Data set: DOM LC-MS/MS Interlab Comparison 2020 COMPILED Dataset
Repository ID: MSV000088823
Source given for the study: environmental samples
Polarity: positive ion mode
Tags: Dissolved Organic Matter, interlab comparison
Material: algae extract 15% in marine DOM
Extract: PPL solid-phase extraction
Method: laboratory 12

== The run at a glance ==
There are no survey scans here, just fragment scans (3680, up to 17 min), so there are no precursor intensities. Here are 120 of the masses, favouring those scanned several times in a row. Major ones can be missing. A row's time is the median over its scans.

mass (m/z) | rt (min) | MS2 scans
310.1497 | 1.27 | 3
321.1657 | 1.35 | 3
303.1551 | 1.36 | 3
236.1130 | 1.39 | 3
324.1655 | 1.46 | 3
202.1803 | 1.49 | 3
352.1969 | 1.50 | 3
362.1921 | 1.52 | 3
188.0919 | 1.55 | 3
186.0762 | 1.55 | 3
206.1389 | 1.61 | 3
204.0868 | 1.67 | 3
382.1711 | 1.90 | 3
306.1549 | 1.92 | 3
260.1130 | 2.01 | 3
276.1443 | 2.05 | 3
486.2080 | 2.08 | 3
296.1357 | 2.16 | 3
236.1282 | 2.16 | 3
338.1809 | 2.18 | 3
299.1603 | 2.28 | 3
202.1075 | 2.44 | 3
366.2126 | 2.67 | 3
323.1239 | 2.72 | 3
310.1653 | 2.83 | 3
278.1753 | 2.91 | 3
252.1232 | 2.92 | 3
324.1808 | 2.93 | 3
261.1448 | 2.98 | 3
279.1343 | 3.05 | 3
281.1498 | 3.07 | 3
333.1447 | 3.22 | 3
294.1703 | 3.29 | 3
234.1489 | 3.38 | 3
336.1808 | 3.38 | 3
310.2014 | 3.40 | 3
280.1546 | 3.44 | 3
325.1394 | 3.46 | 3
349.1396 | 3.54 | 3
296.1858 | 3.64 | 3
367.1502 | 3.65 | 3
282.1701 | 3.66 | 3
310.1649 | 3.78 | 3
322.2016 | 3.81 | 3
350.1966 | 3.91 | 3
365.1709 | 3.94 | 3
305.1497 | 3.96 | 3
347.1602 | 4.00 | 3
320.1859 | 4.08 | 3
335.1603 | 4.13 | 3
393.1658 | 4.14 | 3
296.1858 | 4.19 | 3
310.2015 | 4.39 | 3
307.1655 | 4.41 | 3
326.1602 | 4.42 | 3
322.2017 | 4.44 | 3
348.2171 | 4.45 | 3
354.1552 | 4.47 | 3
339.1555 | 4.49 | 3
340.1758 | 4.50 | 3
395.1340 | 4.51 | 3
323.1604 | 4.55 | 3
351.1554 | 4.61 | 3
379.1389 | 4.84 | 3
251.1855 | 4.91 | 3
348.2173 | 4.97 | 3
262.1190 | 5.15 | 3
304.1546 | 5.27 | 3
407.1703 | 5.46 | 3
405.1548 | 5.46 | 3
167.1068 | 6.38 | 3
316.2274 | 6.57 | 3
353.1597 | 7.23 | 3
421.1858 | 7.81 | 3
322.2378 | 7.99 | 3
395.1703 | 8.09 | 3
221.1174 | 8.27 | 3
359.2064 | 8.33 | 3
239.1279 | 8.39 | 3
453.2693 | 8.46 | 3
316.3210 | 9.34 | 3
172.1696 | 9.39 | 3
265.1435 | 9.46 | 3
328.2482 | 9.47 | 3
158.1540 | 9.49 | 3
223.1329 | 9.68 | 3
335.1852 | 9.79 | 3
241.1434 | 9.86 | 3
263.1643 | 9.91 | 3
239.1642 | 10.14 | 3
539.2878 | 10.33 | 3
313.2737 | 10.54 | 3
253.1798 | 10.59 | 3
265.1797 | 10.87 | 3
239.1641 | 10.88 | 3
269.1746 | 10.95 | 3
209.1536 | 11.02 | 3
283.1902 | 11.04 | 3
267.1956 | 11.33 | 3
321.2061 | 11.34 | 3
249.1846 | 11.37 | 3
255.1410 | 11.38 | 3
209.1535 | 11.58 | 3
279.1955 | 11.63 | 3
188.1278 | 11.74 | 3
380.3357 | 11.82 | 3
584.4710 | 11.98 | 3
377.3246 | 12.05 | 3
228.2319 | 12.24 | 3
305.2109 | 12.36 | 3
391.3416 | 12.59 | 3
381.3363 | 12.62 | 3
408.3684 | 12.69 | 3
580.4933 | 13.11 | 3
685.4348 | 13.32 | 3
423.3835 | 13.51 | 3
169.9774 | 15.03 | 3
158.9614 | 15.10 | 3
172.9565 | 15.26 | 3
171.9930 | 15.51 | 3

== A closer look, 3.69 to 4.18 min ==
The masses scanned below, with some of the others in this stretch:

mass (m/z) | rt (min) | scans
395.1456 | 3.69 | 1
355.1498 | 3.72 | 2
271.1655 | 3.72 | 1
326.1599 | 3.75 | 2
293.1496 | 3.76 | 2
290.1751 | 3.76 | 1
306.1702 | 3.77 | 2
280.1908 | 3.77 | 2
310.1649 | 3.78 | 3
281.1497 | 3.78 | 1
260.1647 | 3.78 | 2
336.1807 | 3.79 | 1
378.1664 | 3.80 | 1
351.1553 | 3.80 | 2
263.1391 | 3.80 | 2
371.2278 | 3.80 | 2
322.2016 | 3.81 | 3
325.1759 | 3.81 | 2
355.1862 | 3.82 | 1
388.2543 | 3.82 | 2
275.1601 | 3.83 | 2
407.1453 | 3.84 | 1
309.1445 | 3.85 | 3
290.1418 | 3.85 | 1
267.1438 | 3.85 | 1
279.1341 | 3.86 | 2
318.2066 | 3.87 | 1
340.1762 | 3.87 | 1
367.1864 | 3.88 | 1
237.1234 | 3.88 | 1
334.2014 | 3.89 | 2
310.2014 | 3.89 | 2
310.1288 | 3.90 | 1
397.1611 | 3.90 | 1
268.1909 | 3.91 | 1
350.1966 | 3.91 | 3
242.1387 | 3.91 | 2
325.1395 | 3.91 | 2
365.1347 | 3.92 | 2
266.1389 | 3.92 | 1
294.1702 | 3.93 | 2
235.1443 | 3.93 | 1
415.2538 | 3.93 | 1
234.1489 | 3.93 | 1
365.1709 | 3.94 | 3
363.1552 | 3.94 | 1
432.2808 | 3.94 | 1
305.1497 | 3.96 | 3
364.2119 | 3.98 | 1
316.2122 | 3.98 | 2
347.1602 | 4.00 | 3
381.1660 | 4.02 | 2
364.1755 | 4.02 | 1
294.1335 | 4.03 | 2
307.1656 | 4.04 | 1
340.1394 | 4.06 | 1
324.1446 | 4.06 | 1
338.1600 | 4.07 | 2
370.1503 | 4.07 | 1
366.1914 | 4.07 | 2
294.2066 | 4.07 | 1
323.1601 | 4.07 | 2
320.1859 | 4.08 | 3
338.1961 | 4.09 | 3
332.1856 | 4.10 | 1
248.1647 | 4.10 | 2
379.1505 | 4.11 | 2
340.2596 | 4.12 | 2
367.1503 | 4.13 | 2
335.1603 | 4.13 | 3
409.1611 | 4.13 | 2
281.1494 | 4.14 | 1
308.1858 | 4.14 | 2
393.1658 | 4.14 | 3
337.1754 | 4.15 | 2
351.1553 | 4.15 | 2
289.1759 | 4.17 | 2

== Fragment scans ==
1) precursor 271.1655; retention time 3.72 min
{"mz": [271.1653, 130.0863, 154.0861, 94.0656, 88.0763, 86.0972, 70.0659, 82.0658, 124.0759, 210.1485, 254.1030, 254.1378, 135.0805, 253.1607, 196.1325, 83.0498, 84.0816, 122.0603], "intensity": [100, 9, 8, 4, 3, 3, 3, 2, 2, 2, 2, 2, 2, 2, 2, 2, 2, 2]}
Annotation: Tentative composition C13H23N2O4+.
Peak formulas, by exact mass:
  271.1653 C13H23N2O4+ (precursor)
  154.0861 C8H12NO2+
  135.0805 C9H11O+
  130.0863 C6H12NO2+
  124.0759 C7H10NO+
  122.0603 C7H8NO+
  94.0656 C6H8N+
  88.0763 C4H10NO+
  86.0972 C5H12N+
  84.0816 C5H10N+
  83.0498 C5H7O+
  82.0658 C5H8N+
  70.0659 C4H8N+

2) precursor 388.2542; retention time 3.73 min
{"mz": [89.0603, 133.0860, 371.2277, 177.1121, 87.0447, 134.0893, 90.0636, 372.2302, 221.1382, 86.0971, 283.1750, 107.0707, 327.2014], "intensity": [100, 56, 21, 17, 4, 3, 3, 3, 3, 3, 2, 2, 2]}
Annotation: Best structure, with high confidence: Octaethylene glycol, OCCOCCOCCOCCOCCOCCOCCOCCO (C16H34O9, [M+NH4]+). Likely class: Organooxygen compounds.
Peak formulas, by exact mass:
  371.2277 C16H35O9+ (loss of NH3)
  177.1121 C8H17O4+ from *CCOCCOCCOCCO
  89.0603 C4H9O2+ from *CCOCCO
Chance of each structure for C16H34O9 [M+NH4]+:
  Octaethylene glycol, OCCOCCOCCOCCOCCOCCOCCOCCO (0.90)
  none of these (0.10)

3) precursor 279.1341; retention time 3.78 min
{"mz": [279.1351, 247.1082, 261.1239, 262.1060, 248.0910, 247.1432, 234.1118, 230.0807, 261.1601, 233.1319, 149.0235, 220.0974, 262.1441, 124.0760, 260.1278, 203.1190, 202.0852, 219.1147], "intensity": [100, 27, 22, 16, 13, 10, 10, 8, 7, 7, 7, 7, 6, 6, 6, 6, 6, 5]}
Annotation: Ion C14H19N2O4+, likely [M+H]+ of C14H18N2O4; structure open. This scan alone may not settle the call.
Peak formulas, by exact mass:
  279.1351 C14H19N2O4+ (precursor)
  261.1239 C14H17N2O3+ (loss of H2O)
  247.1082 C13H15N2O3+ (loss of CH4O)
  220.0974 C12H14NO3+ (loss of C2H5NO)
  203.1190 C12H15N2O+ (loss of C2H4O3)
  149.0235 C8H5O3+
  124.0760 C7H10NO+
Chance of each structure for C14H18N2O4 [M+H]+:
  alpha-ribazole, Cc1cc2ncn(C3OC(CO)C(O)C3O)c2cc1C (0.10)
  none of these (0.90)

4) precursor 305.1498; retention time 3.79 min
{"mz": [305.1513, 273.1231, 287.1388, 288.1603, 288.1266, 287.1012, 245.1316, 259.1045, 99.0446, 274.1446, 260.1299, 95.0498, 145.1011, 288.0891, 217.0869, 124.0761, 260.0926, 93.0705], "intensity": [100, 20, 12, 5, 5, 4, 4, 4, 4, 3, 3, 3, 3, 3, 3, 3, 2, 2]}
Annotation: Ion C16H21N2O4+, likely [M+H]+ of C16H20N2O4; structure open.

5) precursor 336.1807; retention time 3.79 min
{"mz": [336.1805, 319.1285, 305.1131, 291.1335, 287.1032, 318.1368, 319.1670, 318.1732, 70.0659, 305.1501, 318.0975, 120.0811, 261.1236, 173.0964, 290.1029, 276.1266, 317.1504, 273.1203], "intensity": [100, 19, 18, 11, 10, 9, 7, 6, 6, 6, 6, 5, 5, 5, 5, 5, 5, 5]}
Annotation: Fragments with one fitting formula: 120.0811 C8H10N+, 70.0659 C4H8N+. Commonly read as 120.0811 (phenylalanine immonium), 70.0659 (proline immonium), though other structures fit.

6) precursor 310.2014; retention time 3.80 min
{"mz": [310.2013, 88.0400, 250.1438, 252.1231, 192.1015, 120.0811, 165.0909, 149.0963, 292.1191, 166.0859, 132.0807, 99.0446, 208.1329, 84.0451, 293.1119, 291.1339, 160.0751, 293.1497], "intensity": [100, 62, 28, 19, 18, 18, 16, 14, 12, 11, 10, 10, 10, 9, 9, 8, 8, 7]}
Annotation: Ion C17H28NO4+, likely [M+H]+ of C17H27NO4; structure open.
Peak formulas, by exact mass:
  310.2013 C17H28NO4+ (precursor)
  252.1231 C13H18NO4+ (loss of C4H10)
  250.1438 C14H20NO3+ (loss of C3H8O)
  208.1329 C12H18NO2+
  192.1015 C11H14NO2+
  166.0859 C9H12NO2+
  165.0909 C10H13O2+
  149.0963 C10H13O+
  132.0807 C9H10N+
  120.0811 C8H10N+
  99.0446 C5H7O2+
  88.0400 C3H6NO2+
  84.0451 C4H6NO+

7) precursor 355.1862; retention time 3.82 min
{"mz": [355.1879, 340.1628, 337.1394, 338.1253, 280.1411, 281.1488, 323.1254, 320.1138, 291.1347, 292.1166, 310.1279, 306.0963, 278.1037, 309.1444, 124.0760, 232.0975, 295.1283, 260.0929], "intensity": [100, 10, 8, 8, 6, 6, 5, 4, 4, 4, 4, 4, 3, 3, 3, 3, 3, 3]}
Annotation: Neutral losses: C2H6O to 309.1444. Fragments with one fitting formula: 124.0760 C7H10NO+.

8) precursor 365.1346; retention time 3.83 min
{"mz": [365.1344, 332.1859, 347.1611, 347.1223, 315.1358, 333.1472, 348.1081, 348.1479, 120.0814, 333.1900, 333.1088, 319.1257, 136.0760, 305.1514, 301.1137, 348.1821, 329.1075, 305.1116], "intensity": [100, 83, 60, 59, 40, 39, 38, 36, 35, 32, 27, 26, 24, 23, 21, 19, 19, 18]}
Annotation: Neutral losses: NH3 to 348.1081, CH4O to 333.1088. Fragments with one fitting formula: 136.0760 C8H10NO+, 120.0814 C8H10N+. Commonly read as 136.0760 (tyrosine immonium), 120.0814 (phenylalanine immonium), though other structures fit.

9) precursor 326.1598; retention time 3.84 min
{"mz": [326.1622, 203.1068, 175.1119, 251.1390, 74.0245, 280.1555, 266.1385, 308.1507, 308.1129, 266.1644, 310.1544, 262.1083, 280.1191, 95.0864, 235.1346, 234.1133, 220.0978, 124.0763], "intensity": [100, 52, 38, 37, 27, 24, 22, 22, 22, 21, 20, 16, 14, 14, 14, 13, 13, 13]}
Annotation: Ion C16H24NO6+, likely [M+H]+ of C16H23NO6; structure open.
Peak formulas, by exact mass:
  326.1622 C16H24NO6+ (precursor)
  308.1507 C16H22NO5+ (loss of H2O)
  280.1555 C15H22NO4+ (loss of CH2O2)
  280.1191 C14H18NO5+ (loss of C2H6O)
  262.1083 C14H16NO4+
  235.1346 C14H19O3+ (loss of C2H5NO3)
  234.1133 C13H16NO3+ (loss of C3H8O3)
  220.0978 C12H14NO3+
  203.1068 C13H15O2+
  175.1119 C12H15O+
  124.0763 C7H10NO+
  95.0864 C7H11+
  74.0245 C2H4NO2+

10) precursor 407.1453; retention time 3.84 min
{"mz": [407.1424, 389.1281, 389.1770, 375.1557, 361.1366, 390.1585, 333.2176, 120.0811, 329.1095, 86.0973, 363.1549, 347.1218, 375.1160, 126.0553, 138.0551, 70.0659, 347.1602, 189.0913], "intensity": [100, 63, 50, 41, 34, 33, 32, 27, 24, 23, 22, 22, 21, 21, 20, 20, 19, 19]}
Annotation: Fragments with one fitting formula: 138.0551 C7H8NO2+, 126.0553 C6H8NO2+, 120.0811 C8H10N+, 86.0973 C5H12N+, 70.0659 C4H8N+. Commonly read as 120.0811 (phenylalanine immonium), 86.0973 (leucine or isoleucine immonium), 70.0659 (proline immonium), though other structures fit.

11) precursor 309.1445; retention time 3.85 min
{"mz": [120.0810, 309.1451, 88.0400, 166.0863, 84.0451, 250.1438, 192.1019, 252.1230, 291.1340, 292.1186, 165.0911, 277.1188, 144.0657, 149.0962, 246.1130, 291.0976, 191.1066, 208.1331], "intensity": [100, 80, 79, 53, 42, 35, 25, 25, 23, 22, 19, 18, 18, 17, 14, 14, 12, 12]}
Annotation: The ion is C15H21N2O5+.
Peak formulas, by exact mass:
  309.1451 C15H21N2O5+ (precursor)
  292.1186 C15H18NO5+ (loss of NH3)
  291.1340 C15H19N2O4+ (loss of H2O)
  277.1188 C14H17N2O4+ (loss of CH4O)
  252.1230 C13H18NO4+ (loss of C2H3NO)
  250.1438 C14H20NO3+ (loss of CHNO2)
  246.1130 C14H16NO3+ (loss of CH5NO2)
  208.1331 C12H18NO2+
  192.1019 C11H14NO2+
  191.1066 C12H15O2+
  166.0863 C9H12NO2+
  165.0911 C10H13O2+
  149.0962 C10H13O+
  144.0657 C6H10NO3+
  120.0810 C8H10N+
  88.0400 C3H6NO2+
  84.0451 C4H6NO+

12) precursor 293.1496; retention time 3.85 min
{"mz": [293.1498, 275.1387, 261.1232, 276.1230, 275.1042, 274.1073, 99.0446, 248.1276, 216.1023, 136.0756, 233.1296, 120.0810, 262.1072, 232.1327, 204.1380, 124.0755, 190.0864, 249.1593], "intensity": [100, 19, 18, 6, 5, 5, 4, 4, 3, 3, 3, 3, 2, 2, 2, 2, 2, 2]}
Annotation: The ion is C15H21N2O4+.
Peak formulas, by exact mass:
  293.1498 C15H21N2O4+ (precursor)
  276.1230 C15H18NO4+ (loss of NH3)
  261.1232 C14H17N2O3+ (loss of CH4O)
  233.1296 C13H17N2O2+ (loss of C2H4O2)
  216.1023 C13H14NO2+ (loss of C2H7NO2)
  204.1380 C13H18NO+ (loss of C2H3NO3)
  190.0864 C11H12NO2+
  136.0756 C8H10NO+
  124.0755 C7H10NO+
  120.0810 C8H10N+
  99.0446 C5H7O2+

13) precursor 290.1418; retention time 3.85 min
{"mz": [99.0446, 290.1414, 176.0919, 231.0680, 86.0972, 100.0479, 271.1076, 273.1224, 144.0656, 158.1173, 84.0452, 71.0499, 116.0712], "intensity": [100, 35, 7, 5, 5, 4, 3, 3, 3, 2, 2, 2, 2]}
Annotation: Tentative formulas, best first: C13H24NO4S+ 0.62. The first would be C13H23NO4S as [M+H]+. Under C13H24NO4S+: fragment formulas: 176.0919 C7H14NO4+, 99.0446 C5H7O2+, 86.0972 C5H12N+.

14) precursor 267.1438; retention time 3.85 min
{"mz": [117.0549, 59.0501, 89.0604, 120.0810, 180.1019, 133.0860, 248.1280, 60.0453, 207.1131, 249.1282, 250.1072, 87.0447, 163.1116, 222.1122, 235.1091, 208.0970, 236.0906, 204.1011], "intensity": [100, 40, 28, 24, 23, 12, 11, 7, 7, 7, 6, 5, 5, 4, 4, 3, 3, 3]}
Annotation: Fragments with one fitting formula: 120.0810 C8H10N+, 117.0549 C5H9O3+, 89.0604 C4H9O2+, 87.0447 C4H7O2+. Commonly read as 120.0810 (phenylalanine immonium), 89.0604 (polyethylene glycol unit), though other structures fit.

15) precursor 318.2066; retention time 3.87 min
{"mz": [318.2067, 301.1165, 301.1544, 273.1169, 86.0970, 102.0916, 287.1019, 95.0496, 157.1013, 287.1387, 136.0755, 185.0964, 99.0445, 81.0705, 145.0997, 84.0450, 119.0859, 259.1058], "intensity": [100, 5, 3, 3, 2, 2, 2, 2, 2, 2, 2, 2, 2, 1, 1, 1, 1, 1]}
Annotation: Tentative composition C19H28NO3+.
Peak formulas, by exact mass:
  318.2067 C19H28NO3+ (precursor)
  185.0964 C13H13O+
  157.1013 C12H13+
  136.0755 C8H10NO+
  119.0859 C9H11+
  102.0916 C5H12NO+
  99.0445 C5H7O2+
  95.0496 C6H7O+
  86.0970 C5H12N+
  84.0450 C4H6NO+
  81.0705 C6H9+

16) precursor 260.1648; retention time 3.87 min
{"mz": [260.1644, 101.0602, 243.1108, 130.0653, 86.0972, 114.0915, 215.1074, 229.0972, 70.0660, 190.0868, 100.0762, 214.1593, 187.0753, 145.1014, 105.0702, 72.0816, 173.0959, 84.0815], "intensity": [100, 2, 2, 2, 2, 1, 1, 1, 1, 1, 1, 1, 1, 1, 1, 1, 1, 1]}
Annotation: The ion is C16H22NO2+.
Peak formulas, by exact mass:
  260.1644 C16H22NO2+ (precursor)
  215.1074 C14H15O2+ (loss of C2H7N)
  214.1593 C15H20N+ (loss of CH2O2)
  190.0868 C11H12NO2+ (loss of C5H10)
  187.0753 C12H11O2+ (loss of C4H11N)
  173.0959 C12H13O+ (loss of C4H9NO)
  145.1014 C11H13+
  130.0653 C9H8N+
  114.0915 C6H12NO+
  105.0702 C8H9+
  101.0602 C5H9O2+
  100.0762 C5H10NO+
  86.0972 C5H12N+
  84.0815 C5H10N+
  72.0816 C4H10N+
  70.0660 C4H8N+

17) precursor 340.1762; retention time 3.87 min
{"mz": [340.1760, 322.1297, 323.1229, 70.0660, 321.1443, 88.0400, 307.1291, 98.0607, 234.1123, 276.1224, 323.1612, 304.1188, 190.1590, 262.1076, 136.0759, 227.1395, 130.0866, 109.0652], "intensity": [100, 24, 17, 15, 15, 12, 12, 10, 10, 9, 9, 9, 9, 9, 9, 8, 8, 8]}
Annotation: Tentative composition C17H26NO6+. This scan alone may not settle the call.
Peak formulas, by exact mass:
  340.1760 C17H26NO6+ (precursor)
  262.1076 C14H16NO4+
  234.1123 C13H16NO3+
  190.1590 C13H20N+
  136.0759 C8H10NO+
  130.0866 C6H12NO2+
  109.0652 C7H9O+
  98.0607 C5H8NO+
  88.0400 C3H6NO2+
  70.0660 C4H8N+

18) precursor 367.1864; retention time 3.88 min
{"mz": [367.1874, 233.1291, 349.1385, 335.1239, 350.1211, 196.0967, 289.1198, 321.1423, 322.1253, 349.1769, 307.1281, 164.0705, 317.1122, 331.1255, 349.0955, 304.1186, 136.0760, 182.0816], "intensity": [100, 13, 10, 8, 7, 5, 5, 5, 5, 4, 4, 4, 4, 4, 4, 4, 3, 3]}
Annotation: Tentative composition C18H27N2O6+. Another ion of the same compound would help confirm this.
Peak formulas, by exact mass:
  367.1874 C18H27N2O6+ (precursor)
  349.1769 C18H25N2O5+ (loss of H2O)
  304.1186 C16H18NO5+
  289.1198 C15H17N2O4+
  233.1291 C13H17N2O2+
  196.0967 C10H14NO3+
  182.0816 C9H12NO3+
  164.0705 C9H10NO2+
  136.0760 C8H10NO+

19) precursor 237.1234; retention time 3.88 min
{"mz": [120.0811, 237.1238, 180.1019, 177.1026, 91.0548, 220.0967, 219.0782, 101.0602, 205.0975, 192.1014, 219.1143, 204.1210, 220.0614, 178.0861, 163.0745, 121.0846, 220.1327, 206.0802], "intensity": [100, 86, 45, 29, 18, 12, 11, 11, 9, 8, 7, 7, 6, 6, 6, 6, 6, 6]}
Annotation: Tentatively methyl (2S)-2-[(2-aminoacetyl)amino]-3-phenylpropanoate, COC(=O)C(Cc1ccccc1)NC(=O)CN or a related isomer (C12H16N2O3, [M+H]+). Likely class: Carboxylic acids and derivatives.
Peak formulas, by exact mass:
  237.1238 C12H17N2O3+ (precursor)
  220.0967 C12H14NO3+ (loss of NH3)
  219.1143 C12H15N2O2+ (loss of H2O)
  205.0975 C11H13N2O2+ (loss of CH4O)
  180.1019 C10H14NO2+ (loss of C2H3NO)
  178.0861 C10H12NO2+ (loss of C2H5NO)
  177.1026 C10H13N2O+ (loss of C2H4O2)
  120.0811 C8H10N+
  101.0602 C5H9O2+
  91.0548 C7H7+
Chance of each structure for C12H16N2O3 [M+H]+:
  methyl (2S)-2-[(2-aminoacetyl)amino]-3-phenylpropanoate, COC(=O)C(Cc1ccccc1)NC(=O)CN (0.17)
  none of these (0.83)

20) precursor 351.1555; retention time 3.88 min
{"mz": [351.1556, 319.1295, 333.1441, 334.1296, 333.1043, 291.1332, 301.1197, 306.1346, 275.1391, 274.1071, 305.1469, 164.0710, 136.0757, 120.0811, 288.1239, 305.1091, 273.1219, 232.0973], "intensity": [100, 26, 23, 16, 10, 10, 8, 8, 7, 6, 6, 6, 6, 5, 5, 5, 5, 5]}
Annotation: The ion is C17H23N2O6+.
Peak formulas, by exact mass:
  351.1556 C17H23N2O6+ (precursor)
  334.1296 C17H20NO6+ (loss of NH3)
  319.1295 C16H19N2O5+ (loss of CH4O)
  306.1346 C16H20NO5+ (loss of CH3NO)
  301.1197 C16H17N2O4+
  288.1239 C16H18NO4+ (loss of CH5NO2)
  275.1391 C15H19N2O3+ (loss of C2H4O3)
  273.1219 C12H19NO6+•
  232.0973 C13H14NO3+
  164.0710 C9H10NO2+
  136.0757 C8H10NO+
  120.0811 C8H10N+

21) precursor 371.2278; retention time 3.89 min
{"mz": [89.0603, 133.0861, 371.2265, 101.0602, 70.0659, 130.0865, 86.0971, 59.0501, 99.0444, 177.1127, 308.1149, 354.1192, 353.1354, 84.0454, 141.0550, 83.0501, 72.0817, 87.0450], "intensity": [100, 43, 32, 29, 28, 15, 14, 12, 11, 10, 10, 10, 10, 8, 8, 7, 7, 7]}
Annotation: Comes out with scan 2, and the two masses fit one molecule, C16H34O9, as [M+NH4]+ there and [M+H]+ here. From this scan alone: Fragments with one fitting formula: 141.0550 C7H9O3+, 130.0865 C6H12NO2+, 101.0602 C5H9O2+, 99.0444 C5H7O2+, 89.0603 C4H9O2+, 86.0971 C5H12N+, 70.0659 C4H8N+. Commonly read as 89.0603 (polyethylene glycol unit), 70.0659 (proline immonium), though other structures fit.

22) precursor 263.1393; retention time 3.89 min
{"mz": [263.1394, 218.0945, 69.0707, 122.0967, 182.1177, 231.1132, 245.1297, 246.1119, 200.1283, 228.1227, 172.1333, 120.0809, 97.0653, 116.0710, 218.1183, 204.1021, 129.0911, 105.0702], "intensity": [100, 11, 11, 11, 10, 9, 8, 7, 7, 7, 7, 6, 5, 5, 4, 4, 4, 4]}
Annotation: Tentative composition C14H19N2O3+.
Peak formulas, by exact mass:
  263.1394 C14H19N2O3+ (precursor)
  245.1297 C14H17N2O2+ (loss of H2O)
  231.1132 C13H15N2O2+ (loss of CH4O)
  218.1183 C13H16NO2+ (loss of CH3NO)
  218.0945 C13H14O3+•
  204.1021 C12H14NO2+ (loss of C2H5NO)
  182.1177 C10H16NO2+ (loss of C4H3NO)
  129.0911 C7H13O2+
  122.0967 C8H12N+
  120.0809 C8H10N+
  116.0710 C5H10NO2+
  105.0702 C8H9+
  97.0653 C6H9O+
  69.0707 C5H9+

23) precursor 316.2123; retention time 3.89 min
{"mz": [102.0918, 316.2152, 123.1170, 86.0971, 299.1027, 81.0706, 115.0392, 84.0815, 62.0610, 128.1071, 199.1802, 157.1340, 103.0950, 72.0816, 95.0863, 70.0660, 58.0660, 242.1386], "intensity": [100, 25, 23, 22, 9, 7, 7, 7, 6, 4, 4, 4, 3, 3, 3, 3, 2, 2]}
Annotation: Ion C16H30NO5+, likely [M+H]+ of C16H29NO5; structure open. Likely class: Fatty Acyls.
Peak formulas, by exact mass:
  316.2152 C16H30NO5+ (precursor)
  128.1071 C7H14NO+
  123.1170 C9H15+
  115.0392 C5H7O3+
  102.0918 C5H12NO+
  86.0971 C5H12N+
  84.0815 C5H10N+
  81.0706 C6H9+
  62.0610 C2H8NO+
Chance of each structure for C16H29NO5 [M+H]+:
  COC(=O)CCC(=O)OCCN1C(C)(C)CC(O)CC1(C)C (0.10)
  CC1(C)CC(OC(=O)CCCC(=O)O)CC(C)(C)N1CCO (in silico) (0.04)
  COC(=O)CCC(=O)OC1CC(C)(C)N(CCO)C(C)(C)C1 (in silico) (0.04)
  none of these (0.82)

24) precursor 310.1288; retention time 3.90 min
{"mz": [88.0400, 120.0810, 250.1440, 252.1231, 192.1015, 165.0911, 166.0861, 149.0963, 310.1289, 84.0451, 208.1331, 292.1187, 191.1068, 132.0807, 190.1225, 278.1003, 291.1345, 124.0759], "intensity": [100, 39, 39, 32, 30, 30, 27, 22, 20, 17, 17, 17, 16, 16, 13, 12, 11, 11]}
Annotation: Ion C15H20NO6+, likely [M+H]+ of C15H19NO6; structure open.
Peak formulas, by exact mass:
  310.1289 C15H20NO6+ (precursor)
  292.1187 C15H18NO5+ (loss of H2O)
  252.1231 C13H18NO4+ (loss of C2H2O2)
  208.1331 C12H18NO2+
  192.1015 C11H14NO2+
  191.1068 C12H15O2+
  190.1225 C12H16NO+
  166.0861 C9H12NO2+
  165.0911 C10H13O2+
  149.0963 C10H13O+
  132.0807 C9H10N+
  124.0759 C7H10NO+
  120.0810 C8H10N+
  88.0400 C3H6NO2+
  84.0451 C4H6NO+

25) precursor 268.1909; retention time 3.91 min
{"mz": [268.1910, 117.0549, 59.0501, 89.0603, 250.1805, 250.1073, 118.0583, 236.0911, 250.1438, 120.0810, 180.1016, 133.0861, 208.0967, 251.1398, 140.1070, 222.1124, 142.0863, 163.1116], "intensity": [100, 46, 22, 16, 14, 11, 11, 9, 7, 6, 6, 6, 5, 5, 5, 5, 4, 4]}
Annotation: The ion is C15H26NO3+.
Peak formulas, by exact mass:
  268.1910 C15H26NO3+ (precursor)
  250.1805 C15H24NO2+ (loss of H2O)
  180.1016 C10H14NO2+ (loss of C5H12O)
  163.1116 C11H15O+
  142.0863 C7H12NO2+
  140.1070 C8H14NO+
  120.0810 C8H10N+
  117.0549 C5H9O3+
  59.0501 C3H7O+

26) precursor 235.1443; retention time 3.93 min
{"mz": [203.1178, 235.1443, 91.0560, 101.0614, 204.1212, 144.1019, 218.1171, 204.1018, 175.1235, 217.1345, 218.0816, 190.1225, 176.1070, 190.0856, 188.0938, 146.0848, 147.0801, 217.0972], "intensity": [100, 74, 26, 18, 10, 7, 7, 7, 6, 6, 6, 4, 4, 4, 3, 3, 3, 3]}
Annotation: Ion C13H19N2O2+, likely [M+H]+ of C13H18N2O2; structure open.
Peak formulas, by exact mass:
  235.1443 C13H19N2O2+ (precursor)
  217.1345 C13H17N2O+ (loss of H2O)
  204.1018 C12H14NO2+ (loss of CH5N)
  203.1178 C12H15N2O+ (loss of CH4O)
  190.1225 C12H16NO+ (loss of CH3NO)
  176.1070 C11H14NO+ (loss of C2H5NO)
  175.1235 C11H15N2+ (loss of C2H4O2)
  144.1019 C7H14NO2+ (loss of C6H5N)

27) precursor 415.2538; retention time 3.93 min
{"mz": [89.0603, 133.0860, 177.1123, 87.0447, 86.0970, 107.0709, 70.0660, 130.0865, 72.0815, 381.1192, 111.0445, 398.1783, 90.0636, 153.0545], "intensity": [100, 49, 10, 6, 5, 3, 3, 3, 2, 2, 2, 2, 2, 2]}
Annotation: [M+H]+ of C18H38O10, probably Nonaethylene glycol, OCCOCCOCCOCCOCCOCCOCCOCCOCCO. Likely class: Organooxygen compounds.
Peak formulas, by exact mass:
  177.1123 C8H17O4+ from *CCOCCOCCOCCO
  89.0603 C4H9O2+ from *CCOCCO
  87.0447 C4H7O2+
Chance of each structure for C18H38O10 [M+H]+:
  Nonaethylene glycol, OCCOCCOCCOCCOCCOCCOCCOCCOCCO (0.89)
  none of these (0.11)

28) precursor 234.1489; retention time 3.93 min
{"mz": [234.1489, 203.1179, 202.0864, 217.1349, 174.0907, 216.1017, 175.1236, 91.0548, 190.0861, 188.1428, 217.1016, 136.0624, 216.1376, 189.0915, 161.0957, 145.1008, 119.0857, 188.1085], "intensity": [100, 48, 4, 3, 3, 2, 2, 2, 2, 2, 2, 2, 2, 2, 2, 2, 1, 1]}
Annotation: Tentative composition C14H20NO2+. This scan alone may not settle the call.

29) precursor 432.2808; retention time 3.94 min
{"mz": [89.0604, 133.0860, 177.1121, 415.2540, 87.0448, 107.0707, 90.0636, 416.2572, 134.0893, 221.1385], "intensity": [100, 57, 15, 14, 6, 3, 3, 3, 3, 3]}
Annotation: Appears at about the same time as scan 27, and together they fit one molecule, C18H38O10, as [M+H]+ there and [M+NH4]+ here. [M+NH4]+ of C18H38O10, probably Nonaethylene glycol, OCCOCCOCCOCCOCCOCCOCCOCCOCCO. Likely class: Organooxygen compounds.
Peak formulas, by exact mass:
  415.2540 C18H39O10+ (loss of NH3)
  177.1121 C8H17O4+ from *CCOCCOCCOCCO
  89.0604 C4H9O2+ from *CCOCCO
  87.0448 C4H7O2+
Chance of each structure for C18H38O10 [M+NH4]+:
  Nonaethylene glycol, OCCOCCOCCOCCOCCOCCOCCOCCOCCO (0.88)
  none of these (0.12)

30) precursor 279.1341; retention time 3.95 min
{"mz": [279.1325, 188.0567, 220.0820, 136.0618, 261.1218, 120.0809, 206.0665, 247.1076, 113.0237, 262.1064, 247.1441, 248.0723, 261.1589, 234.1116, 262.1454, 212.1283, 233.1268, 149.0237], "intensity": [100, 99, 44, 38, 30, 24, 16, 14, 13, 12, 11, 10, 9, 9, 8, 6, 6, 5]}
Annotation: Neutral losses: CH4O to 247.1076. Fragments with one fitting formula: 120.0809 C8H10N+, 113.0237 C5H5O3+. Commonly read as 120.0809 (phenylalanine immonium), though other structures fit.

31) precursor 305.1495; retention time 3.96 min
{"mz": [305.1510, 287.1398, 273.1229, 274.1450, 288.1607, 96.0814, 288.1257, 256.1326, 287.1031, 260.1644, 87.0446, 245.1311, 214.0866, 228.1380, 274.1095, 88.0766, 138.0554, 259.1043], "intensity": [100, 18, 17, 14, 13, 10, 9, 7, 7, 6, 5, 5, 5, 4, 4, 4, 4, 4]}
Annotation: Ion C16H21N2O4+, likely [M+H]+ of C16H20N2O4; structure open.
Peak formulas, by exact mass:
  305.1510 C16H21N2O4+ (precursor)
  287.1398 C16H19N2O3+ (loss of H2O)
  228.1380 C15H18NO+ (loss of CH3NO3)
  214.0866 C13H12NO2+ (loss of C3H9NO2)
  138.0554 C7H8NO2+
  96.0814 C6H10N+
  88.0766 C4H10NO+
  87.0446 C4H7O2+
Chance of each structure:
  Tomaymycin, CC=C1CC2C(OC)Nc3cc(O)c(OC)cc3C(=O)N2C1 as [M+H]+ (0.27)
  Lycorine, OC1C=C2CCN3Cc4cc5c(cc4C(C1O)C23)OCO5 as [M+NH4]+ (0.05)
  none of these (0.68)

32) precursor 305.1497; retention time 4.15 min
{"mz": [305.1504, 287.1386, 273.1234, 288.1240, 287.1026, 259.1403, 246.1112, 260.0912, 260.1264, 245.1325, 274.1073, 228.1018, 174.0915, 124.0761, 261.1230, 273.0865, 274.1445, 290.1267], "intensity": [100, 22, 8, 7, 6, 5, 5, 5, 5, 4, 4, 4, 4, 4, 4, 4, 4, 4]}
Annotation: The ion is C16H21N2O4+.
Peak formulas, by exact mass:
  305.1504 C16H21N2O4+ (precursor)
  290.1267 C15H18N2O4+•
  288.1240 C16H18NO4+ (loss of NH3)
  274.1073 C15H16NO4+ (loss of CH5N)
  273.1234 C15H17N2O3+ (loss of CH4O)
  228.1018 C14H14NO2+ (loss of C2H7NO2)
  174.0915 C11H12NO+
  124.0761 C7H10NO+

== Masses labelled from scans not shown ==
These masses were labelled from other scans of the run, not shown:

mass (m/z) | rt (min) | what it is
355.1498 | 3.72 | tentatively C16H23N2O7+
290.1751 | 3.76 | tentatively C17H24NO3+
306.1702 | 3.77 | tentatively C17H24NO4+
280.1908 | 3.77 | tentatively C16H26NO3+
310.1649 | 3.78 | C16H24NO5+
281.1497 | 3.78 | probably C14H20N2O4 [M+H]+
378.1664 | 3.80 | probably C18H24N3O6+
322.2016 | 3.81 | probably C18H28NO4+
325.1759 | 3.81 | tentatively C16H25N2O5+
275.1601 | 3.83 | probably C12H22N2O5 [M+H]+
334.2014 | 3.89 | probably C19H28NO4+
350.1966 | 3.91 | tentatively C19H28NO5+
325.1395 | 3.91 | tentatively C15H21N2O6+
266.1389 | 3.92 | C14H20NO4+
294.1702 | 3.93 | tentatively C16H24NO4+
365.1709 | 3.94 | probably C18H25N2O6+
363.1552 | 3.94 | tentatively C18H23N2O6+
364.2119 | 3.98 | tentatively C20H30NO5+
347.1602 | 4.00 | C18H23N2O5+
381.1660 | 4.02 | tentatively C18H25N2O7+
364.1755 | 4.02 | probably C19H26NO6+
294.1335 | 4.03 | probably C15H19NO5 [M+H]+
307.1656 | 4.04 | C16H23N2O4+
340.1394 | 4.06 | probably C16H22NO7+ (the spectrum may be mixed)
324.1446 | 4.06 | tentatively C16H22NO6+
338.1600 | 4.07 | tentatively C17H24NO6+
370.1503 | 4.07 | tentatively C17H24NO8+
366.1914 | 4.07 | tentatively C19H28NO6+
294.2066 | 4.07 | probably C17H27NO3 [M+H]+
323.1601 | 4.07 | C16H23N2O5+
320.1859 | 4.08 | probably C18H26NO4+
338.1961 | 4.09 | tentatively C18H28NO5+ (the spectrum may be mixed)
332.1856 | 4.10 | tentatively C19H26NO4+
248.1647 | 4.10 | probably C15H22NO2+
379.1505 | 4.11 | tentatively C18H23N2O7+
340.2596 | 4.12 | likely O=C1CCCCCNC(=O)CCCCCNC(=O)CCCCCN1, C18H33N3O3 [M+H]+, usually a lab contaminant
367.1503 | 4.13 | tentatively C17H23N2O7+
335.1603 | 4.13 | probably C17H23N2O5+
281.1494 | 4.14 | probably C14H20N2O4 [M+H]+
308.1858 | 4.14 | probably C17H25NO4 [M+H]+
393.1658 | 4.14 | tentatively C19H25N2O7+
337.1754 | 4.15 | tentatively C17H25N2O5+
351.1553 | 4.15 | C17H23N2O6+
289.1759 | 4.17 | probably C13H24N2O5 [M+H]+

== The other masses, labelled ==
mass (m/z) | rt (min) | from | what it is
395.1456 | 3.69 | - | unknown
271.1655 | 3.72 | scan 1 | tentatively C13H23N2O4+
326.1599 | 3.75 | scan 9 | probably C16H23NO6 [M+H]+
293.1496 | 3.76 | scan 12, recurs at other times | C15H21N2O4+ (perhaps background, or a peak's tail)
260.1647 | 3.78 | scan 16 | C16H22NO2+
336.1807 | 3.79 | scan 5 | unknown
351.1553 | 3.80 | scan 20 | C17H23N2O6+
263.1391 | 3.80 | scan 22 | tentatively C14H19N2O3+
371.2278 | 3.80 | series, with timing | probably [M+H]+ of the molecule that gives 388.2543 (Octaethylene glycol), usually a lab contaminant
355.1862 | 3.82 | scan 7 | unknown
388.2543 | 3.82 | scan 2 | Octaethylene glycol, C16H34O9 [M+NH4]+, usually a lab contaminant
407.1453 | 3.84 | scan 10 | unknown
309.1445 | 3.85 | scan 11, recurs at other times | C15H21N2O5+ (perhaps background, or a peak's tail)
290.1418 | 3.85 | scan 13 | unknown
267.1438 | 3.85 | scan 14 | unknown
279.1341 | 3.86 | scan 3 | probably C14H18N2O4 [M+H]+
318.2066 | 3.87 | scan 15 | tentatively C19H28NO3+
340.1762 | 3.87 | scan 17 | tentatively C17H26NO6+
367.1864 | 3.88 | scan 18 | tentatively C18H27N2O6+
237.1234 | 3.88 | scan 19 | tentatively methyl (2S)-2-[(2-aminoacetyl)amino]-3-phenylpropanoate or an isomer, C12H16N2O3 [M+H]+
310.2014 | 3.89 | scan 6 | probably C17H27NO4 [M+H]+
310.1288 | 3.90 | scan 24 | probably C15H19NO6 [M+H]+
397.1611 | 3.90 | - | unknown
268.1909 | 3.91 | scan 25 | C15H26NO3+
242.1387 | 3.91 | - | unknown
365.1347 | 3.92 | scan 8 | unknown
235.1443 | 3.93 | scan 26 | probably C13H18N2O2 [M+H]+
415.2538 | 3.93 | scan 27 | likely Nonaethylene glycol, C18H38O10 [M+H]+, usually a lab contaminant
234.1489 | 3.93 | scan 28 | tentatively C14H20NO2+
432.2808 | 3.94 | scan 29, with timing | probably [M+NH4]+ of the molecule that gives 415.2538 (likely Nonaethylene glycol), usually a lab contaminant
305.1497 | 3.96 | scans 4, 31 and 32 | probably C16H20N2O4 [M+H]+
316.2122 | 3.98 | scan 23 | probably C16H29NO5 [M+H]+
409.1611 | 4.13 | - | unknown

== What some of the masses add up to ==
- At 3.82 min, 2 masses probably come from one molecule, Octaethylene glycol (C16H34O9), usually a lab contaminant: 388.2543 [M+NH4]+ and 371.2278 [M+H]+.
- At 3.93 min, 2 masses probably come from one molecule, likely Nonaethylene glycol (C18H38O10), usually a lab contaminant: 415.2538 [M+H]+ and 432.2808 [M+NH4]+.